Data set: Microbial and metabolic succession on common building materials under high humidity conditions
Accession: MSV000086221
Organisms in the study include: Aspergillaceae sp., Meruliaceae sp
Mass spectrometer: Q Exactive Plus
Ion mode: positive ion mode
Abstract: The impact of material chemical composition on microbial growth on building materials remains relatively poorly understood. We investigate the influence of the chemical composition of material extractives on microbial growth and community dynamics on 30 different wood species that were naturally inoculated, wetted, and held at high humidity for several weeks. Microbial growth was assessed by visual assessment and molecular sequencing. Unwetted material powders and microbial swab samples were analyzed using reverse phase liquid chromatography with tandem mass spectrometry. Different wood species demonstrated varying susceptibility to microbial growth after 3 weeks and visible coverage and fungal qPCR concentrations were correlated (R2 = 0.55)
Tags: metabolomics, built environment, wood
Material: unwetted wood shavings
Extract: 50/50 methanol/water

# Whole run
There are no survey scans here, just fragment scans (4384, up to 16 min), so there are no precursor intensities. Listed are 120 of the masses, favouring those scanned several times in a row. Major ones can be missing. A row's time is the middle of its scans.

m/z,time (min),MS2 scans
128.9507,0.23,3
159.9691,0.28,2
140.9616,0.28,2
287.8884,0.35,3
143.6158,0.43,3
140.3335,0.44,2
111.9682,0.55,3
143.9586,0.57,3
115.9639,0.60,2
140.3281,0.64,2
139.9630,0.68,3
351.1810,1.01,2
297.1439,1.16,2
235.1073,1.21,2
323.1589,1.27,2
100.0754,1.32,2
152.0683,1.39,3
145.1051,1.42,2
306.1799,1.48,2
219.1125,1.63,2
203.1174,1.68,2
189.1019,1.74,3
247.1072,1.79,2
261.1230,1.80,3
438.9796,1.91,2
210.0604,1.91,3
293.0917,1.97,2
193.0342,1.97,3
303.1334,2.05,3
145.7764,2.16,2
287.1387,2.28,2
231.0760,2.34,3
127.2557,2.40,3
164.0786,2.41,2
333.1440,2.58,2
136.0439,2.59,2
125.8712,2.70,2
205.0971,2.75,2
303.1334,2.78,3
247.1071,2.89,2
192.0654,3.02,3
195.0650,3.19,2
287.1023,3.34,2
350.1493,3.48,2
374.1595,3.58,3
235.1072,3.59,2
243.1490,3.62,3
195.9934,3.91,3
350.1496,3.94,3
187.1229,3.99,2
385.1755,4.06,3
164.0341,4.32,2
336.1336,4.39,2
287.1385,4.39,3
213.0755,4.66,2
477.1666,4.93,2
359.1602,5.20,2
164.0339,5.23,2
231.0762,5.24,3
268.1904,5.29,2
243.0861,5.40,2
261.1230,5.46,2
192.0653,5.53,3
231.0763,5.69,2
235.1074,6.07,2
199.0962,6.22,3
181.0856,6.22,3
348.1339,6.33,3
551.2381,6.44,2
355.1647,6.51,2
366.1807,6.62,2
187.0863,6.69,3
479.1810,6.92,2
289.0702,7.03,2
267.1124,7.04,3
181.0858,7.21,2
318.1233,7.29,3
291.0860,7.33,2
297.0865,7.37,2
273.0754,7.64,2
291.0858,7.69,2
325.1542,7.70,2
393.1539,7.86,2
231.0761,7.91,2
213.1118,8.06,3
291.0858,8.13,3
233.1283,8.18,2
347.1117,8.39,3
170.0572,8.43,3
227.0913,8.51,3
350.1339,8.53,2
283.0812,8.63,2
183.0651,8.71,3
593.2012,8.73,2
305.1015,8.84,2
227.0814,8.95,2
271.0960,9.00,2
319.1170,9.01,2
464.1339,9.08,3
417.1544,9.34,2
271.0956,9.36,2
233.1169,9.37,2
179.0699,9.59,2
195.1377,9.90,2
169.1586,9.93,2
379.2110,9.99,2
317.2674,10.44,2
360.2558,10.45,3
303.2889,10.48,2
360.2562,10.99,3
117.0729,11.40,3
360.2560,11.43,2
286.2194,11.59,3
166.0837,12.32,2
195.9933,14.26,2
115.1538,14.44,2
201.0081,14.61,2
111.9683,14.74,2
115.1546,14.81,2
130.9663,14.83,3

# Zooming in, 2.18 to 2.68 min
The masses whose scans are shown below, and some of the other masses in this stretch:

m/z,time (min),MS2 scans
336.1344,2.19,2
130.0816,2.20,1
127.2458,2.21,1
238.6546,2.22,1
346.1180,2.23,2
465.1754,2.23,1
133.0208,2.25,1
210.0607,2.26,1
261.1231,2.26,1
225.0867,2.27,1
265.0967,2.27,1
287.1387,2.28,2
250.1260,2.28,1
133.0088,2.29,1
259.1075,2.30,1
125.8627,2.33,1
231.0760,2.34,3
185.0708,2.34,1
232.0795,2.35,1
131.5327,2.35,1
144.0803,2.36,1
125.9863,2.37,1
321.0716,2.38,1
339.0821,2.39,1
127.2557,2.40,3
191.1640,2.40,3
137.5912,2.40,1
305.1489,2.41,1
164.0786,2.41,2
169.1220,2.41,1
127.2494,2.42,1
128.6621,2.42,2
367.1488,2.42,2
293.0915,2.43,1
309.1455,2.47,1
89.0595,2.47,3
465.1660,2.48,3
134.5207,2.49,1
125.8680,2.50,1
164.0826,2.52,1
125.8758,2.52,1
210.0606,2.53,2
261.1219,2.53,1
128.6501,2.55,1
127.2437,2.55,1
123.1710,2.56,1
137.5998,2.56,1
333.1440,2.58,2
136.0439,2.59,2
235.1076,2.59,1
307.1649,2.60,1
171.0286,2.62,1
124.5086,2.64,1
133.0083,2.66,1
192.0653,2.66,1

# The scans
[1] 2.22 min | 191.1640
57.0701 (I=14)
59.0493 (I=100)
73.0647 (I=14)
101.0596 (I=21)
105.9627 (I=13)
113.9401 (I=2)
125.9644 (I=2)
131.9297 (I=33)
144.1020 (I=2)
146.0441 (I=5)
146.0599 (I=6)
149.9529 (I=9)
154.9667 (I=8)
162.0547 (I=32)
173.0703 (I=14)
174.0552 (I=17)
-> Fragment formulas: 101.0596 C5H9O2+, 73.0647 C4H9O+, 59.0493 C3H7O+, 57.0701 C4H9+. Ion C10H23O3+, likely [M+H]+ of C10H22O3; structure open. Confidence 0.78. Class: Organooxygen compounds.
Possible structures for C10H22O3 [M+H]+ (probability): 1-(1-butoxypropan-2-yloxy)propan-2-ol, CCCCOCC(C)OCC(C)O, p=0.18; 2-(2-butoxypropoxy)propan-1-ol, CCCCOC(C)COC(C)CO, p=0.05; other, p=0.77

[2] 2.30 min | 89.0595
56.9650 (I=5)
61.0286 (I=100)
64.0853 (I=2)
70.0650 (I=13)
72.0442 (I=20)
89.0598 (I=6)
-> Neutral losses: C2H4 to 61.0286. Fragments with one fitting formula: 61.0286 C2H5O2+.

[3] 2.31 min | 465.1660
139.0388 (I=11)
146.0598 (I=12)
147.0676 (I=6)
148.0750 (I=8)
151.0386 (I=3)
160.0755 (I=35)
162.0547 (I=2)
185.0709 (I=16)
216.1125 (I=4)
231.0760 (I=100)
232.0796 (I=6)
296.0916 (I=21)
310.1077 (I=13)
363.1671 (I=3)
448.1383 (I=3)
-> Fragments with one fitting formula: 139.0388 C7H7O3+.

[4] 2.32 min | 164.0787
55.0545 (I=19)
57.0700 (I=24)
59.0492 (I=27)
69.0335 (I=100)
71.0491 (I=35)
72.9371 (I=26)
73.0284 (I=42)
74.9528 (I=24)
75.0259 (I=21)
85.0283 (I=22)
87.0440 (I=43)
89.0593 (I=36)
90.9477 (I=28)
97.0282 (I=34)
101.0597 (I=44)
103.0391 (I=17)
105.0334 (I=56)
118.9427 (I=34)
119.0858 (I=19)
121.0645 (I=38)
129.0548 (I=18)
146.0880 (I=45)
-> Fragments with one fitting formula: 89.0593 C4H9O2+, 87.0440 C4H7O2+, 71.0491 C4H7O+, 69.0335 C4H5O+, 59.0492 C3H7O+. Possible markers: 89.0593 (polyethylene glycol unit).

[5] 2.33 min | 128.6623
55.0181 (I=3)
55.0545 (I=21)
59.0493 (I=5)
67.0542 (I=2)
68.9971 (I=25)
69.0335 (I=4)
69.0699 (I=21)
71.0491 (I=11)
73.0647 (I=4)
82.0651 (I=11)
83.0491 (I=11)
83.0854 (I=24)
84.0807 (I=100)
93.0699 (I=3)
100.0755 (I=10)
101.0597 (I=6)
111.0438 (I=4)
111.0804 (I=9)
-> Not annotated.

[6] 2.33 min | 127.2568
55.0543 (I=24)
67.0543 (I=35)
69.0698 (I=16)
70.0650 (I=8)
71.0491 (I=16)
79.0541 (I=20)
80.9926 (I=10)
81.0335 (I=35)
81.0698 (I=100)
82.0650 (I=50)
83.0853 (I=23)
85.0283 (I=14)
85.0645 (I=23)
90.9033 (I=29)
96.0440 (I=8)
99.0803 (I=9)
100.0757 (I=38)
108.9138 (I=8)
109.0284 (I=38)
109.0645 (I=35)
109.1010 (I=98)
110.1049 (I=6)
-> Unassigned.

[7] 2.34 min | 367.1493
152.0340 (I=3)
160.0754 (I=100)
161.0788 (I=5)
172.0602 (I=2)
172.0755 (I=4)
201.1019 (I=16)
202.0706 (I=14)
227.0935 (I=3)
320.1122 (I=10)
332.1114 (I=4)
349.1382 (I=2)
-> Assigned ions: 201.1019 C12H13N2O+, 160.0754 C10H10NO+. Ion C17H23N2O7+, likely [M+H]+ of C17H22N2O7; structure open. Confidence 0.89.

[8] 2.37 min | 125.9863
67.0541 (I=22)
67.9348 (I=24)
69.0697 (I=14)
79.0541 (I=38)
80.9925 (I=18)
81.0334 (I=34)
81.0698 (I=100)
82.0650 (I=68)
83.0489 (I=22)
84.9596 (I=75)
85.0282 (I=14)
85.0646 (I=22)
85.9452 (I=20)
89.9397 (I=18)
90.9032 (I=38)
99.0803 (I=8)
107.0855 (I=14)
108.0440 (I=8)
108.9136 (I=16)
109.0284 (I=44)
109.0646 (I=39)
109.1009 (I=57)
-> No confident match or formula.

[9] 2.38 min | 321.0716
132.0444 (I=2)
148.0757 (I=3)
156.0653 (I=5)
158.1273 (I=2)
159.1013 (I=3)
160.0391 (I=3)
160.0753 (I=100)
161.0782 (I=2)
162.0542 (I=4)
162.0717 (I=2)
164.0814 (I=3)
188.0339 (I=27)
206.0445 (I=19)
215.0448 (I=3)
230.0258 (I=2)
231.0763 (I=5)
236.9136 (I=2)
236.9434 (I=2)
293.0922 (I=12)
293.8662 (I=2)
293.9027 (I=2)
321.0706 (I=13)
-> Ion formula probably C14H13N2O7+. This ion alone may not settle the call. Confidence 0.78.

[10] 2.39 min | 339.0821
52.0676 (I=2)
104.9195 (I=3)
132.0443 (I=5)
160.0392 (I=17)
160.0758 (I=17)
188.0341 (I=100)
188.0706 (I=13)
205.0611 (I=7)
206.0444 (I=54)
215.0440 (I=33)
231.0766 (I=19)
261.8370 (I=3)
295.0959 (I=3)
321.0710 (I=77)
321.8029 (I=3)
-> Fragments: 321.0710 C14H13N2O7+, 206.0444 C10H8NO4+, 188.0341 C10H6NO3+. Ion formula probably C14H15N2O8+. Confidence 0.80.

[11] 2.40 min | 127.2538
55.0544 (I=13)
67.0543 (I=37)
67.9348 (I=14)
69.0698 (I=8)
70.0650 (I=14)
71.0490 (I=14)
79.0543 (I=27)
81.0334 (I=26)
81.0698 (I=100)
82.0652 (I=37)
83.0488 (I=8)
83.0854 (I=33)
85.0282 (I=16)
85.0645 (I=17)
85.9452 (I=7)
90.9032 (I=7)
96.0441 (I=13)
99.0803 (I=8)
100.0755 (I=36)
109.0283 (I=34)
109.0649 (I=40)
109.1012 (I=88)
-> Unassigned.

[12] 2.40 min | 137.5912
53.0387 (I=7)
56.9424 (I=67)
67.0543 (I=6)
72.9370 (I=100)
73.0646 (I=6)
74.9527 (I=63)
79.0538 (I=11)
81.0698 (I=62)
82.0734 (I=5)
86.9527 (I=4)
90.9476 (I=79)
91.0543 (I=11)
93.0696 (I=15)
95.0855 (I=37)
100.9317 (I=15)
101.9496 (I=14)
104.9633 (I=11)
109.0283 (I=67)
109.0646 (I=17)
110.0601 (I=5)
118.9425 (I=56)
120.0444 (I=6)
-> Unknown.

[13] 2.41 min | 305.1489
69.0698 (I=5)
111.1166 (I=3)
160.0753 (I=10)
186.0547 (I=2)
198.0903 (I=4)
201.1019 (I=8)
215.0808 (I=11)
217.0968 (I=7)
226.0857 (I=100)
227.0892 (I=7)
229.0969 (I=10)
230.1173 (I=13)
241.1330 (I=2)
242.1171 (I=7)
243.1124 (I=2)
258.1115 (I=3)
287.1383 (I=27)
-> Fragment formulas: 287.1383 C16H19N2O3+, 226.0857 C14H12NO2+. Ion C16H21N2O4+, likely [M+H]+ of C16H20N2O4; structure open. Confidence 0.96.

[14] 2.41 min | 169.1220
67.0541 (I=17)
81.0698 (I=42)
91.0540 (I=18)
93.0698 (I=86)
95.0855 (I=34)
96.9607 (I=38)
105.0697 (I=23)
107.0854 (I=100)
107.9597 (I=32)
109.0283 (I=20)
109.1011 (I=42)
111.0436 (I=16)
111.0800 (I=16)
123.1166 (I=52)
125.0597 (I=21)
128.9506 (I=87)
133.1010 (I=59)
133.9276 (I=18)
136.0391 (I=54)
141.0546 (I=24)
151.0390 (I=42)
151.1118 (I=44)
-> Ion C10H17O2+, likely [M+H]+ of C10H16O2; structure open. Confidence 0.92.

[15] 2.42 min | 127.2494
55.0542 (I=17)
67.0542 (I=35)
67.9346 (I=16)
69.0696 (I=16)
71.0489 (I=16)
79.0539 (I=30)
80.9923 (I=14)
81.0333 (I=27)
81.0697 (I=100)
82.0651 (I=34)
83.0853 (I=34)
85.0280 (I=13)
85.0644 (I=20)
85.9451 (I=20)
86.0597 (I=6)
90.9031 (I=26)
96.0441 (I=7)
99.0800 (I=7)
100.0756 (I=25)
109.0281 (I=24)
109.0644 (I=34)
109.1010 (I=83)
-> No confident match or formula.

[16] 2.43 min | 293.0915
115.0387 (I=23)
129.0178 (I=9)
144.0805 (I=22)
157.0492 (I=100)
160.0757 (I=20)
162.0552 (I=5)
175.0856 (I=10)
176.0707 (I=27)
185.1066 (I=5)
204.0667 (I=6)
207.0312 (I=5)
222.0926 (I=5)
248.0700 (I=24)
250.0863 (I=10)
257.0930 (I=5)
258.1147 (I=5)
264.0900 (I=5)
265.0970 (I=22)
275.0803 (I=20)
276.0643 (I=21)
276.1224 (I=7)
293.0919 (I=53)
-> Formula candidates: C12H18N2NaO3S+, score 0.08. Neutral losses: NH3 to 276.0643, H2O to 275.0803, CO to 265.0970, CH3NO to 248.0700. Fragments with one fitting formula: 144.0805 C10H10N+, 115.0387 C5H7O3+.

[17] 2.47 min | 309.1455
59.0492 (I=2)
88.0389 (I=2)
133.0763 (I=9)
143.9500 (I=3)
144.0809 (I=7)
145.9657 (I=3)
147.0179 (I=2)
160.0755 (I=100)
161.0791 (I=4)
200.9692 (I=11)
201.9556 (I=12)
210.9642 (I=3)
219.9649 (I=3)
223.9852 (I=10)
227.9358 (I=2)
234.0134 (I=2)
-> Formula candidates: C16H17N6O+, score 0.10. Fragments with one fitting formula: 144.0809 C10H10N+, 133.0763 C8H9N2+.

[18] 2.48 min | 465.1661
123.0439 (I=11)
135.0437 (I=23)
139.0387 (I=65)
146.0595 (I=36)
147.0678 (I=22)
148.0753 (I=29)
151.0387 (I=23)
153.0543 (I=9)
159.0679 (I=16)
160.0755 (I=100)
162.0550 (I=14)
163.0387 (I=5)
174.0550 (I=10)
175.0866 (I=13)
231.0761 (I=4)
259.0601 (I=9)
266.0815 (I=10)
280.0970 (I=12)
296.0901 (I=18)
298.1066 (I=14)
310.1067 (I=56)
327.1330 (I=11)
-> Peaks explained: 310.1067 C18H16NO4+, 160.0755 C10H10NO+, 139.0387 C7H7O3+. Ion formula probably C25H25N2O7+. Confidence 0.65.

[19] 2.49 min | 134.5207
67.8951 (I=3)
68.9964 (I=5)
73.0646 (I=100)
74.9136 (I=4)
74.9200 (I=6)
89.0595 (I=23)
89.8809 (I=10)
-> No annotation.

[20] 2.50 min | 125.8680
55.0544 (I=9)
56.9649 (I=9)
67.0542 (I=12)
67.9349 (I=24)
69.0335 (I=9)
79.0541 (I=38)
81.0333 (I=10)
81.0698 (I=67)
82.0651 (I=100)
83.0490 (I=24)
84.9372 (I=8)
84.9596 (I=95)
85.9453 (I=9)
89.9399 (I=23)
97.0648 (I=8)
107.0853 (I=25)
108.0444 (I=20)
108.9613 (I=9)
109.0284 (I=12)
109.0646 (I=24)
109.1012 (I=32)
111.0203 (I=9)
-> Unknown.

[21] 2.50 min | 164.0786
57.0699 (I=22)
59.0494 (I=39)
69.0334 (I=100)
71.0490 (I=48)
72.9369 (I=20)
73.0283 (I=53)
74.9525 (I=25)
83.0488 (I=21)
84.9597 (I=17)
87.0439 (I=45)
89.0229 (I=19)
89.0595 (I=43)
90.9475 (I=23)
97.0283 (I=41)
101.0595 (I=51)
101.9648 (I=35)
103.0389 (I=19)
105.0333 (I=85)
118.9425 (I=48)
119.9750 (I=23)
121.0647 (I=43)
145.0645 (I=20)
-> Ion formula probably C10H11O2+. What was isolated is the M+1 isotope of that ion. Confidence 0.88.

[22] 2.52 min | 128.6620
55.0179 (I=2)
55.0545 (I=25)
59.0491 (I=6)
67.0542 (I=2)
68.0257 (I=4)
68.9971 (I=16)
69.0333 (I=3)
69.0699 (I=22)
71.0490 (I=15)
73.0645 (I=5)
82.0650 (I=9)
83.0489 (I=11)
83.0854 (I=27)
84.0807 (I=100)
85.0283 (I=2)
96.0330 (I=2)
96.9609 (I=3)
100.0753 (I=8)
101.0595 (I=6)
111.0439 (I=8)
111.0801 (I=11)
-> Unassigned.

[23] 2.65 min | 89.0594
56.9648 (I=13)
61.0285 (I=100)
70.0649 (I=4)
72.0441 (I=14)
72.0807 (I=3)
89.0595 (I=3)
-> Ion formula C4H9O2+; adduct and structure open. Possibly formed in the source. Confidence 0.98.

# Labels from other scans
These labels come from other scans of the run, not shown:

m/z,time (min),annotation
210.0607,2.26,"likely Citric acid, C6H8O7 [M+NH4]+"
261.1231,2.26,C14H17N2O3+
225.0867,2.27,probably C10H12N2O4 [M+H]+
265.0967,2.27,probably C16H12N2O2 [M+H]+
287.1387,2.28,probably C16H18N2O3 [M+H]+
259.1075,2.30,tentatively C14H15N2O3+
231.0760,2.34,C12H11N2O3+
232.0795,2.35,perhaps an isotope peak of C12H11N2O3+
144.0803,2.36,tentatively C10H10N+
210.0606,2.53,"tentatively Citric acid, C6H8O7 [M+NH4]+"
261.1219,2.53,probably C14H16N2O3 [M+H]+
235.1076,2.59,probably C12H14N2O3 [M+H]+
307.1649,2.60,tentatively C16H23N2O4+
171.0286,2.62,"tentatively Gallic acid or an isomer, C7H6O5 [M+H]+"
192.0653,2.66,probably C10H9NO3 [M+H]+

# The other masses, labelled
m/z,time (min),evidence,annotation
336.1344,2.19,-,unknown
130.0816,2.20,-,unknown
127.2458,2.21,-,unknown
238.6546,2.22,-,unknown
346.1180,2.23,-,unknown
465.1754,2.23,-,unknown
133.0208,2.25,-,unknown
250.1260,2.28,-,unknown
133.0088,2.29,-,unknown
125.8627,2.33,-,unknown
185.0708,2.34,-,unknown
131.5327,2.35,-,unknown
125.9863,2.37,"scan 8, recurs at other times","unknown (perhaps background, or a peak's tail)"
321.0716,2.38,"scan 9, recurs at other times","tentatively C14H13N2O7+ (perhaps background, or a peak's tail)"
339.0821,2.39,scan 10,tentatively C14H15N2O8+
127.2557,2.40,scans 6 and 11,unknown
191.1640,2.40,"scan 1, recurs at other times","probably C10H22O3 [M+H]+ (perhaps background, or a peak's tail)"
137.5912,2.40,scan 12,unknown
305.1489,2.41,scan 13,probably C16H20N2O4 [M+H]+
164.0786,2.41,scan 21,perhaps an isotope peak of C10H11O2+
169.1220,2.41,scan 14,probably C10H16O2 [M+H]+
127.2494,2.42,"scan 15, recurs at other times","unknown (perhaps background, or a peak's tail)"
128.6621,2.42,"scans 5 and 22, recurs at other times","unknown (perhaps background, or a peak's tail)"
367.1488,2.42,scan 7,probably C17H22N2O7 [M+H]+
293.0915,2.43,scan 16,unknown
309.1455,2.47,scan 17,unknown
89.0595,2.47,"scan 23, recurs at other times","C4H9O2+ (perhaps background, or a peak's tail)"
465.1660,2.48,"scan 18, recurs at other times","tentatively C25H25N2O7+ (perhaps background, or a peak's tail)"
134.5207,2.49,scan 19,unknown
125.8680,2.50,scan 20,unknown
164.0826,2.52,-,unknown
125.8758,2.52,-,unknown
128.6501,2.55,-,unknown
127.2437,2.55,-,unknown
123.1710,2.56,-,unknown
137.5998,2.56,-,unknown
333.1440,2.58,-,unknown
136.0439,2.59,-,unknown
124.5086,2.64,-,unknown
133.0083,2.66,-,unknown